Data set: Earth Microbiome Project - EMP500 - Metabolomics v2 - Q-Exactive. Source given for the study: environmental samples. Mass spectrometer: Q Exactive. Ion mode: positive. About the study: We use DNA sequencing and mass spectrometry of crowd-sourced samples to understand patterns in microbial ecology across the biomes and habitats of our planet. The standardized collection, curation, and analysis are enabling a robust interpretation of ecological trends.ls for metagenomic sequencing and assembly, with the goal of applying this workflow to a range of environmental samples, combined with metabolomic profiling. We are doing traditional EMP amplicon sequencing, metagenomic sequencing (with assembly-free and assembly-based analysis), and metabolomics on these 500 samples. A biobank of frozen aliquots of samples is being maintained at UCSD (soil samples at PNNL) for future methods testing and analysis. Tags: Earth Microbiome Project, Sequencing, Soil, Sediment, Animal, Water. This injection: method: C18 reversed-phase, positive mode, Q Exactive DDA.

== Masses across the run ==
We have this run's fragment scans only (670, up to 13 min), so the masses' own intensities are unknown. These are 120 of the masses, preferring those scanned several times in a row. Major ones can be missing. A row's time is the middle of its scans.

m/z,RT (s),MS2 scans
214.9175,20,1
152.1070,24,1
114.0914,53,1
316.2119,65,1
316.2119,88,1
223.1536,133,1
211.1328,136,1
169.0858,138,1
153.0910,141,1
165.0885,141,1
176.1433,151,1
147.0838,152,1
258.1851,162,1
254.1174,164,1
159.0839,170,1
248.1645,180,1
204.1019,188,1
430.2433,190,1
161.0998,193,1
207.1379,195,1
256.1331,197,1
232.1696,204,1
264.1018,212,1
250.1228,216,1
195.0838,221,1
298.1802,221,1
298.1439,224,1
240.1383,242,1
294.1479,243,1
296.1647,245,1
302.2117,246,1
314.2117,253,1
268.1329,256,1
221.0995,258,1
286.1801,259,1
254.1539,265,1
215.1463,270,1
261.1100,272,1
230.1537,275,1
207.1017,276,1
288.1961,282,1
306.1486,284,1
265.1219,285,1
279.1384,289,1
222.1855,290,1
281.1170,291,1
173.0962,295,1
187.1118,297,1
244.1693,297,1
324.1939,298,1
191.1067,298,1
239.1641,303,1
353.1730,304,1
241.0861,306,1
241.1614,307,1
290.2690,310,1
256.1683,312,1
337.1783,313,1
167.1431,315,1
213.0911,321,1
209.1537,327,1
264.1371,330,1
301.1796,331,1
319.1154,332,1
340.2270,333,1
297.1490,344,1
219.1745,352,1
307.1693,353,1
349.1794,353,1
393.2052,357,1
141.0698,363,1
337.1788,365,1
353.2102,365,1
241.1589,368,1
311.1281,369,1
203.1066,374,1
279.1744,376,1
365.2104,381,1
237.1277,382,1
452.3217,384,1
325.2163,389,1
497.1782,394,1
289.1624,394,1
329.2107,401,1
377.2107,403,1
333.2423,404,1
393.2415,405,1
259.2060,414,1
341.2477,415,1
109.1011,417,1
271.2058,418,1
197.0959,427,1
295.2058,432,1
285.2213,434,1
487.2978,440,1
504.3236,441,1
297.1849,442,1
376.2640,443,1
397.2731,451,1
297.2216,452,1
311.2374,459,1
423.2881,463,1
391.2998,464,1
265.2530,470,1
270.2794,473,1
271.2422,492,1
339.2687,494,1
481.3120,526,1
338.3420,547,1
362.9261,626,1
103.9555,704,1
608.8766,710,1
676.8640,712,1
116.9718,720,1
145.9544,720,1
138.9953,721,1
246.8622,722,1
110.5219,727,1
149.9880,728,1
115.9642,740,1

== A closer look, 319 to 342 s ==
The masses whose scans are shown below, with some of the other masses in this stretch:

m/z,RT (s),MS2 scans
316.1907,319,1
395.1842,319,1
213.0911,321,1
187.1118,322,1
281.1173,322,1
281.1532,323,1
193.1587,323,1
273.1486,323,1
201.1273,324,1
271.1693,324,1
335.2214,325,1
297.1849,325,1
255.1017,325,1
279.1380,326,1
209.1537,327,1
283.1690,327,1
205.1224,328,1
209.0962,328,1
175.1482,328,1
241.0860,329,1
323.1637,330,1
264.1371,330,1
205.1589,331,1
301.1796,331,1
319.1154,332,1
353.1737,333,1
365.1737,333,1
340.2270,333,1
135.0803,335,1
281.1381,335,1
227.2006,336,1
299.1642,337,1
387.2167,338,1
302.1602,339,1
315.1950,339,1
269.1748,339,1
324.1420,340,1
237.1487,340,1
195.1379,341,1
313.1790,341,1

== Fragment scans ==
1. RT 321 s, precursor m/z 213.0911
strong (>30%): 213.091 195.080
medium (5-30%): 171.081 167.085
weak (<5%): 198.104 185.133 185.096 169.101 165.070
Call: The ion is C14H13O2+. Estimated probability 1.00.
Assigned peaks: 213.091 precursor; 195.080 C14H11O+ loss of H2O; 171.081 C12H11O+ loss of C2H2O; 167.085 C13H11+ loss of CH2O2

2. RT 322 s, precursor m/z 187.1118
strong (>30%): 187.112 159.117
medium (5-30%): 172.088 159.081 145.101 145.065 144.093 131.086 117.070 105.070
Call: The ion is C13H15O+. Estimated probability 0.99.
Assigned peaks: 187.112 precursor; 159.117 C12H15+ loss of CO; 159.081 C11H11O+ loss of C2H4; 145.101 C11H13+ loss of C2H2O; 145.065 C10H9O+ loss of C3H6; 131.086 C10H11+ loss of C3H4O; 117.070 C9H9+ loss of C4H6O; 105.070 C8H9+ loss of C5H6O

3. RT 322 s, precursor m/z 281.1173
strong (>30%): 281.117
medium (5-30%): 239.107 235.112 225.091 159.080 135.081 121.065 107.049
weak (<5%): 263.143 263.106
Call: The ion is C18H17O3+. Estimated probability 0.99.
Assigned peaks: 281.117 precursor; 263.106 C18H15O2+ loss of H2O; 239.107 C16H15O2+ loss of C2H2O; 235.112 C17H15O+ loss of CH2O2; 225.091 C15H13O2+ loss of C3H4O; 159.080 C11H11O+ loss of C7H6O2; 135.081 C9H11O+ loss of C9H6O2; 121.065 C8H9O+ loss of C10H8O2; 107.049 C7H7O+ loss of C11H10O2

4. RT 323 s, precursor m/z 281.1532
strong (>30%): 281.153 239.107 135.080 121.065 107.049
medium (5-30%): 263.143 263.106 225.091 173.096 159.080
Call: Best ion formula, uncertain: C19H21O2+. Estimated probability 0.90.
Assigned peaks: 281.153 precursor; 263.143 C19H19O+ loss of H2O; 239.107 C16H15O2+ loss of C3H6; 225.091 C15H13O2+ loss of C4H8; 173.096 C12H13O+ loss of C7H8O; 159.080 C11H11O+ loss of C8H10O; 135.080 C9H11O+ loss of C10H10O; 121.065 C8H9O+ loss of C11H12O; 107.049 C7H7O+ loss of C12H14O

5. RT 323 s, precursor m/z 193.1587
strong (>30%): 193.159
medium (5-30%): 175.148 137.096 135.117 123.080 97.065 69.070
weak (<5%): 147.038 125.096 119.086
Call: Tentatively Ionone, CC(=O)C=CC1C(C)=CCCC1(C)C (C13H20O, [M+H]+). Estimated probability 0.53.
Chance of each structure for C13H20O [M+H]+: Ionone, CC(=O)C=CC1C(C)=CCCC1(C)C, p=0.53; Cycloionone, CC1=CC=C2C(C)(C)CCCC2(C)O1, p=0.06; none of these, p=0.41
Assigned peaks: 193.159 precursor; 175.148 C13H19+ loss of H2O; 137.096 C9H13O+ loss of C4H8; 135.117 C10H15+ loss of C3H6O; 125.096 C8H13O+ loss of C5H8; 123.080 C8H11O+ loss of C5H10; 119.086 C9H11+ loss of C4H10O; 97.065 C6H9O+ loss of C7H12; 69.070 C5H9+ loss of C8H12O

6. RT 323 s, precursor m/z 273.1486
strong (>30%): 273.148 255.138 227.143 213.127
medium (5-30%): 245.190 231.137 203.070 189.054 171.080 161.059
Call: The ion is C17H21O3+. Estimated probability 1.00.
Assigned peaks: 273.148 precursor; 255.138 C17H19O2+ loss of H2O; 231.137 C15H19O2+ loss of C2H2O; 227.143 C16H19O+ loss of CH2O2; 213.127 C15H17O+ loss of C2H4O2; 203.070 C12H11O3+ loss of C5H10; 189.054 C11H9O3+ loss of C6H12; 171.080 C12H11O+ loss of C5H10O2; 161.059 C10H9O2+ loss of C7H12O

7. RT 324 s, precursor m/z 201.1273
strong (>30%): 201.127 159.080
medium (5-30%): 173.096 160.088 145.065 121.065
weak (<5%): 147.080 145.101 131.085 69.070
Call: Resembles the [M+H-H2O]+ spectrum of a known compound (Cc1ccc2c(c1)C1(C(C)C)CCC2(C)OO1, m/z 215.1430); the precursor differs by -CH2. 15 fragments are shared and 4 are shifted. Ion formula C14H17O+. Treat the relationship as a lead only.
Assigned peaks: 201.127 precursor; 173.096 C12H13O+ loss of C2H4; 160.088 C11H12O+•; 159.080 C11H11O+ loss of C3H6; 147.080 C10H11O+ loss of C4H6; 145.101 C11H13+ loss of C3H4O; 145.065 C10H9O+ loss of C4H8; 131.085 C10H11+ loss of C4H6O; 121.065 C8H9O+ loss of C6H8; 69.070 C5H9+ loss of C9H8O

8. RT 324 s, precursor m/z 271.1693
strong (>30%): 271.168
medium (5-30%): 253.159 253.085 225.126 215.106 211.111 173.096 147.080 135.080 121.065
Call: The ion is C18H23O2+. Estimated probability 0.98.
Assigned peaks: 271.168 precursor; 253.159 C18H21O+ loss of H2O; 225.126 C16H17O+ loss of C2H6O; 215.106 C14H15O2+ loss of C4H8; 211.111 C15H15O+ loss of C3H8O; 173.096 C12H13O+ loss of C6H10O; 147.080 C10H11O+ loss of C8H12O; 135.080 C9H11O+ loss of C9H12O; 121.065 C8H9O+ loss of C10H14O

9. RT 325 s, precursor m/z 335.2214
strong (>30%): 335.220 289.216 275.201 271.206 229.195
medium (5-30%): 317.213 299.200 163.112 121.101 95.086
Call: The ion is C20H31O4+. Estimated probability 1.00.
Assigned peaks: 335.220 precursor; 299.200 C20H27O2+ loss of 2 H2O; 289.216 C19H29O2+ loss of CH2O2; 275.201 C18H27O2+ loss of C2H4O2; 271.206 C19H27O+ loss of CH2O2 + H2O; 229.195 C17H25+ loss of C3H6O4; 163.112 C11H15O+ loss of C9H16O3; 121.101 C9H13+; 95.086 C7H11+

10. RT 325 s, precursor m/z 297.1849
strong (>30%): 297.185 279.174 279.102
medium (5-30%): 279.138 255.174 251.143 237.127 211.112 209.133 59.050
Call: The ion is C20H25O2+. Estimated probability 1.00.
Assigned peaks: 297.185 precursor; 279.174 C20H23O+ loss of H2O; 255.174 C18H23O+ loss of C2H2O; 251.143 C18H19O+ loss of C2H6O; 237.127 C17H17O+ loss of C3H8O; 211.112 C15H15O+ loss of C5H10O; 209.133 C16H17+ loss of C4H8O2; 59.050 C3H7O+

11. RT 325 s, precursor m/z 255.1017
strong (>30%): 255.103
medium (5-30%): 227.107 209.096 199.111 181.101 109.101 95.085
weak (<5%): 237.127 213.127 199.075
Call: The ion is C16H15O3+. Estimated probability 1.00.
Assigned peaks: 255.103 precursor; 227.107 C15H15O2+ loss of CO; 209.096 C15H13O+ loss of CH2O2; 199.111 C14H15O+ loss of C2O2; 199.075 C13H11O2+ loss of C3H4O; 181.101 C14H13+ loss of C2H2O3

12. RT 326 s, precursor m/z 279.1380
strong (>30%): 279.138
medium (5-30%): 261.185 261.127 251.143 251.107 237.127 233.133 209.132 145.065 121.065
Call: The ion is C19H19O2+. Estimated probability 0.99.
Assigned peaks: 279.138 precursor; 261.127 C19H17O+ loss of H2O; 251.143 C18H19O+ loss of CO; 251.107 C17H15O2+ loss of C2H4; 237.127 C17H17O+ loss of C2H2O; 233.133 C18H17+ loss of CH2O2; 209.132 C16H17+ loss of C3H2O2; 145.065 C10H9O+ loss of C9H10O; 121.065 C8H9O+ loss of C11H10O

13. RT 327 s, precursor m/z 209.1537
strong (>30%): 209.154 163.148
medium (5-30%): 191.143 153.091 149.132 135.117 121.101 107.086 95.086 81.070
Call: The ion is C13H21O2+. Estimated probability 1.00.
Assigned peaks: 209.154 precursor; 191.143 C13H19O+ loss of H2O; 163.148 C12H19+ loss of CH2O2; 153.091 C9H13O2+ loss of C4H8; 149.132 C11H17+ loss of C2H4O2; 135.117 C10H15+ loss of C3H6O2; 121.101 C9H13+ loss of C4H8O2; 107.086 C8H11+ loss of C5H10O2; 95.086 C7H11+ loss of C6H10O2; 81.070 C6H9+ loss of C7H12O2

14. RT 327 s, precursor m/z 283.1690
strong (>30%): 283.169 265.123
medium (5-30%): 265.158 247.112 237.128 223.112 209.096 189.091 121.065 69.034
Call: The ion is C19H23O2+. Estimated probability 0.96.
Chance of each structure: 3-hydroxy-9,10-secoandrosta-1,3,5(10)-triene-9,17-dione, Cc1ccc(O)cc1CCC1C(=O)CCC2(C)C(=O)CCC12 as [M+H-H2O]+, p=0.06; Testolactone, CC12CCC3C(CCC4=CC(=O)C=CC43C)C1CCC(=O)O2 as [M+H-H2O]+, p=0.05; CC12C=CC(=O)C=C1CCC1C2C(O)CC2(C)C(=O)CCC12 as [M+H-H2O]+, p=0.04; 16-Oxokahweol, CC12C=Cc3occc3C1CCC13CC(=O)C(CCC12)C3 as [M+H]+, p=0.03; none of these, p=0.82
Assigned peaks: 283.169 precursor; 265.158 C19H21O+ loss of H2O; 237.128 C17H17O+ loss of C2H6O; 223.112 C16H15O+ loss of C3H8O; 209.096 C15H13O+ loss of C4H10O; 189.091 C12H13O2+ loss of C7H10; 121.065 C8H9O+ loss of C11H14O; 69.034 C4H5O+

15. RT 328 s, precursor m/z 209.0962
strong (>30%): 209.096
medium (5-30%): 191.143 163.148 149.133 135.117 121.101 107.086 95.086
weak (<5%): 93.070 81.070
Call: Best ion formula, uncertain: C15H13O+.

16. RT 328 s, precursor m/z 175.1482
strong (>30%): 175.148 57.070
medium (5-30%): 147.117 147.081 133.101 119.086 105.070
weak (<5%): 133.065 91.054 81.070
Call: The ion is C13H19+. Estimated probability 1.00.
Assigned peaks: 175.148 precursor; 147.117 C11H15+ loss of C2H4; 133.101 C10H13+ loss of C3H6; 119.086 C9H11+ loss of C4H8; 105.070 C8H9+ loss of C5H10; 91.054 C7H7+ loss of C6H12; 81.070 C6H9+ loss of C7H10; 57.070 C4H9+ loss of C9H10

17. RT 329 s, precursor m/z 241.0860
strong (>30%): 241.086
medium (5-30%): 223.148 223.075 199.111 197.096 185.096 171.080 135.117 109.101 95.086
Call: The ion is C15H13O3+.

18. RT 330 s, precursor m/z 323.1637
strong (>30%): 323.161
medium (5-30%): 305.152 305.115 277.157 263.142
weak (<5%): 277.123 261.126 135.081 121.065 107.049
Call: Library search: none. Formula candidates: C13H27N2O5S+ 0.13. Precursor loses H2O to 305.152, CH2O2 to 277.157, C2H6O to 277.123, C2H4O2 to 263.142. By mass alone: 135.081 C9H11O+, 121.065 C8H9O+, 107.049 C7H7O+.

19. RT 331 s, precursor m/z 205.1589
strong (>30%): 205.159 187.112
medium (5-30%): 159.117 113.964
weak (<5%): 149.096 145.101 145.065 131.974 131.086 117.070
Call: Best ion formula, uncertain: C14H21O+.

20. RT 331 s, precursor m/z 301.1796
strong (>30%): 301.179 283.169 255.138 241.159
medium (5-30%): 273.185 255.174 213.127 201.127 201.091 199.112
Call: The ion is C19H25O3+. Estimated probability 0.99.
Assigned peaks: 301.179 precursor; 283.169 C19H23O2+ loss of H2O; 273.185 C18H25O2+ loss of CO; 255.174 C18H23O+ loss of CH2O2; 255.138 C17H19O2+ loss of C2H6O; 241.159 C17H21O+ loss of C2H4O2; 213.127 C15H17O+ loss of C4H8O2; 201.127 C14H17O+ loss of C5H8O2; 201.091 C13H13O2+ loss of C6H12O; 199.112 C14H15O+ loss of C5H10O2

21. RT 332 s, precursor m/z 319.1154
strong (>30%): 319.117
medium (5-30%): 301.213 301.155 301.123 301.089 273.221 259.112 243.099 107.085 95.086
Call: Best ion formula, uncertain: C15H20NaO6+.

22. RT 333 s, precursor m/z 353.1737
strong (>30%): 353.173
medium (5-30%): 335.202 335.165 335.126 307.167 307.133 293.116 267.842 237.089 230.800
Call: Best ion formula, uncertain: C20H26NaO4+. This ion alone may not settle the call.

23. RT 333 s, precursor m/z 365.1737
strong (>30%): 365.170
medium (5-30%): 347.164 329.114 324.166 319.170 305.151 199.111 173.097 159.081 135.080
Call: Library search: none. No formula scored well. Precursor loses H2O to 347.164. By mass alone: 135.080 C9H11O+.

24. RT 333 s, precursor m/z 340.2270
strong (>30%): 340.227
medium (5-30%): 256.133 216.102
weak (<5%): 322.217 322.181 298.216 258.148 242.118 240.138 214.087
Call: Ion C22H30NO2+, likely [M+H]+ of C22H29NO2; structure open. Estimated probability 0.79.
Chance of each structure for C22H29NO2 [M+H]+: Cc1nc2c(C(C)C)cc3c(c2o1)C1(C)CCCC(C)(C)C1CC3=O (in silico), p=0.16; C=C1CCCC23C4=C(CC2(C)C(C)CCC13C)C(=O)C=C(NC)C4=O, p=0.08; none of these, p=0.76
Assigned peaks: 340.227 precursor; 322.217 C22H28NO+ loss of H2O; 298.216 C20H28NO+ loss of C2H2O; 258.148 C16H20NO2+ loss of C6H10; 256.133 C16H18NO2+ loss of C6H12; 242.118 C15H16NO2+ loss of C7H14; 240.138 C16H18NO+ loss of C6H12O; 216.102 C13H14NO2+ loss of C9H16; 214.087 C13H12NO2+ loss of C9H18

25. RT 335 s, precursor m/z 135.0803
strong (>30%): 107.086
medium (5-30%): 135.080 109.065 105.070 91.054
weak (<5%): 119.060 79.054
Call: The ion is C9H11O+. Estimated probability 1.00. Likely class: Benzene and substituted derivatives.
Assigned peaks: 135.080 precursor; 109.065 C7H9O+ loss of C2H2; 107.086 C8H11+ loss of CO; 105.070 C8H9+ loss of CH2O; 91.054 C7H7+ loss of C2H4O; 79.054 C6H7+ loss of C3H4O

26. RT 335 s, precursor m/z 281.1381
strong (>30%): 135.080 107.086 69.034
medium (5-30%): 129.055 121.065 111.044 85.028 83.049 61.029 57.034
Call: The ion is C15H21O5+. Estimated probability 1.00.
Chance of each structure for C15H22O6 [M+H-H2O]+: Cc1ccc(C2OC(CO)C(O)C(C(O)CO)O2)cc1C, p=0.27; Cc1ccc(C2OCC(O)C(C(O)C(O)CO)O2)cc1C, p=0.09; Cc1ccc(C2OCC(O)C(C(O)C(O)CO)O2)c(C)c1, p=0.07; none of these, p=0.57
Assigned peaks: 135.080 C9H11O+ loss of C6H10O4; 129.055 C6H9O3+ loss of C9H12O2; 121.065 C8H9O+ loss of C7H12O4; 111.044 C6H7O2+ loss of C9H14O3; 107.086 C8H11+ loss of C7H10O5; 85.028 C4H5O2+ loss of C11H16O3; 83.049 C5H7O+ loss of C10H14O4; 69.034 C4H5O+; 61.029 C2H5O2+; 57.034 C3H5O+

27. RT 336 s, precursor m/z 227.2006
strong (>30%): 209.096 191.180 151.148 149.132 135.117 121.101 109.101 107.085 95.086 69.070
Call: Ion C14H27O2+, likely [M+H]+ of C14H26O2; structure open. Estimated probability 0.92.
Assigned peaks: 191.180 C14H23+ loss of 2 H2O; 151.148 C11H19+ loss of C3H8O2; 149.132 C11H17+; 121.101 C9H13+; 109.101 C8H13+ loss of C6H14O2; 107.085 C8H11+; 95.086 C7H11+ loss of C7H16O2; 69.070 C5H9+ loss of C9H18O2

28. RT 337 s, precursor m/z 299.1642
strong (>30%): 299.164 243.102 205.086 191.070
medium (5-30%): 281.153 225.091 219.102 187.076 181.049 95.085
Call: The ion is C19H23O3+. Estimated probability 0.98.
Assigned peaks: 299.164 precursor; 281.153 C19H21O2+ loss of H2O; 243.102 C15H15O3+ loss of C4H8; 225.091 C15H13O2+ loss of C4H10O; 219.102 C13H15O3+ loss of C6H8; 205.086 C12H13O3+ loss of C7H10; 191.070 C11H11O3+ loss of C8H12; 187.076 C12H11O2+ loss of C7H12O; 95.085 C7H11+

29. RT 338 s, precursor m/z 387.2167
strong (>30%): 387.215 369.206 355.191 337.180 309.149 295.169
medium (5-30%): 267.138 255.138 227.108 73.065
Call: The ion is C23H31O5+. Estimated probability 1.00.
Assigned peaks: 387.215 precursor; 369.206 C23H29O4+ loss of H2O; 355.191 C22H27O4+ loss of CH4O; 337.180 C22H25O3+; 309.149 C20H21O3+; 295.169 C20H23O2+ loss of C3H8O3; 267.138 C18H19O2+ loss of C5H12O3; 255.138 C17H19O2+ loss of C6H12O3; 227.108 C15H15O2+ loss of C8H16O3; 73.065 C4H9O+

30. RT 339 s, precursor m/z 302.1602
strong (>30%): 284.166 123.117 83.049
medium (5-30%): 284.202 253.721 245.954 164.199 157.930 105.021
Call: Ion C14H24NO6+, likely [M+H]+ of C14H23NO6; structure open. Estimated probability 0.87. Likely class: Fatty Acyls. This ion alone may not settle the call.
Assigned peaks: 123.117 C9H15+ loss of C5H9NO6; 83.049 C5H7O+

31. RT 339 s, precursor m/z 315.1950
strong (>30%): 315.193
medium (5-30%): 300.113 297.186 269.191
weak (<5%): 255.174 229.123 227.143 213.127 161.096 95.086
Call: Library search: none. No formula scored well. Precursor loses H2O to 297.186, C2H4O2 to 255.174. By mass alone: 95.086 C7H11+.

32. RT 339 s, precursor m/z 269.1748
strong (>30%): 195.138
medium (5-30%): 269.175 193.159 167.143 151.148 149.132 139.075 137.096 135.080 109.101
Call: Ion C15H25O4+, likely [M+H]+ of C15H24O4; structure open. Estimated probability 0.91.
Assigned peaks: 269.175 precursor; 195.138 C12H19O2+ loss of C3H6O2; 193.159 C13H21O+ loss of C2H4O3; 167.143 C11H19O+ loss of C4H6O3; 151.148 C11H19+ loss of C4H6O4; 149.132 C11H17+ loss of C4H8O4; 139.075 C8H11O2+ loss of C7H14O2; 137.096 C9H13O+ loss of C6H12O3; 135.080 C9H11O+ loss of C6H14O3; 109.101 C8H13+ loss of C7H12O4

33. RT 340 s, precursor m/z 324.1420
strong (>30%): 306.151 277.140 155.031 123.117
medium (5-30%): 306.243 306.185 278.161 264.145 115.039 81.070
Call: Elutes with scan 30, and together they fit one molecule, C14H23NO6, as [M+H]+ there and [M+Na]+ here. That would make the ion C14H23NNaO6+.
Assigned peaks: 264.145 C11H22NO6+ loss of C3HNa; 155.031 C5H8NaO4+ loss of C9H15NO2; 123.117 C9H15+; 115.039 C5H7O3+; 81.070 C6H9+

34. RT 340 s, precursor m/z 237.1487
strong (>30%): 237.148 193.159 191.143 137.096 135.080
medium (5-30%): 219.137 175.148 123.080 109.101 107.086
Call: The ion is C14H21O3+. Estimated probability 1.00.
Assigned peaks: 237.148 precursor; 219.137 C14H19O2+ loss of H2O; 193.159 C13H21O+ loss of CO2; 191.143 C13H19O+ loss of CH2O2; 175.148 C13H19+ loss of CH2O3; 137.096 C9H13O+ loss of C5H8O2; 135.080 C9H11O+ loss of C5H10O2; 123.080 C8H11O+ loss of C6H10O2; 109.101 C8H13+ loss of C6H8O3; 107.086 C8H11+ loss of C6H10O3

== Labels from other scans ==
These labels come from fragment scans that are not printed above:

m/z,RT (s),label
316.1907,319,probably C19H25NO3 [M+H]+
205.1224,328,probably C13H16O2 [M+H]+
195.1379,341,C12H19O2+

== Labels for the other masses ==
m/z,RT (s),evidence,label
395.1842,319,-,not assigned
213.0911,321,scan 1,C14H13O2+
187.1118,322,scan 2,C13H15O+
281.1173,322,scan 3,C18H17O3+
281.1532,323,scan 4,tentatively C19H21O2+
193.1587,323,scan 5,"tentatively Ionone, C13H20O [M+H]+"
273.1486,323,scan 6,C17H21O3+
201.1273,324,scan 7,C14H17O+
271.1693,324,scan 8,C18H23O2+
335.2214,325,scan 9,C20H31O4+
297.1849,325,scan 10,C20H25O2+
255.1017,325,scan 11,C16H15O3+
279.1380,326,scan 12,C19H19O2+
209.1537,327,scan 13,C13H21O2+
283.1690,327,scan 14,C19H23O2+
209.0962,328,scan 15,tentatively C15H13O+
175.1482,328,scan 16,C13H19+
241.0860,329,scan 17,probably C15H13O3+
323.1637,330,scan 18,not assigned
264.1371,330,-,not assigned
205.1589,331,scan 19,tentatively C14H21O+
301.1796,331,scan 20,C19H25O3+
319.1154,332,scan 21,tentatively C15H20NaO6+
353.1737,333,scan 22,tentatively C20H26NaO4+
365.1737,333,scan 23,not assigned
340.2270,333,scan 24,probably C22H29NO2 [M+H]+
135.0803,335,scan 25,C9H11O+
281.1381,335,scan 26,C15H21O5+
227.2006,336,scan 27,probably C14H26O2 [M+H]+
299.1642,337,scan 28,C19H23O3+
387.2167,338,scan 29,C23H31O5+
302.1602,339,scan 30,probably C14H23NO6 [M+H]+
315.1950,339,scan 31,not assigned
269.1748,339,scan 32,probably C15H24O4 [M+H]+
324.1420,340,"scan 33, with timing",probably [M+Na]+ of the molecule that gives 302.1602 (C14H23NO6)
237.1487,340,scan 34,C14H21O3+
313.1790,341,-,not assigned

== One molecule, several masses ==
- At 339 s, 2 masses probably come from one molecule, C14H23NO6: 302.1602 [M+H]+ and 324.1420 [M+Na]+.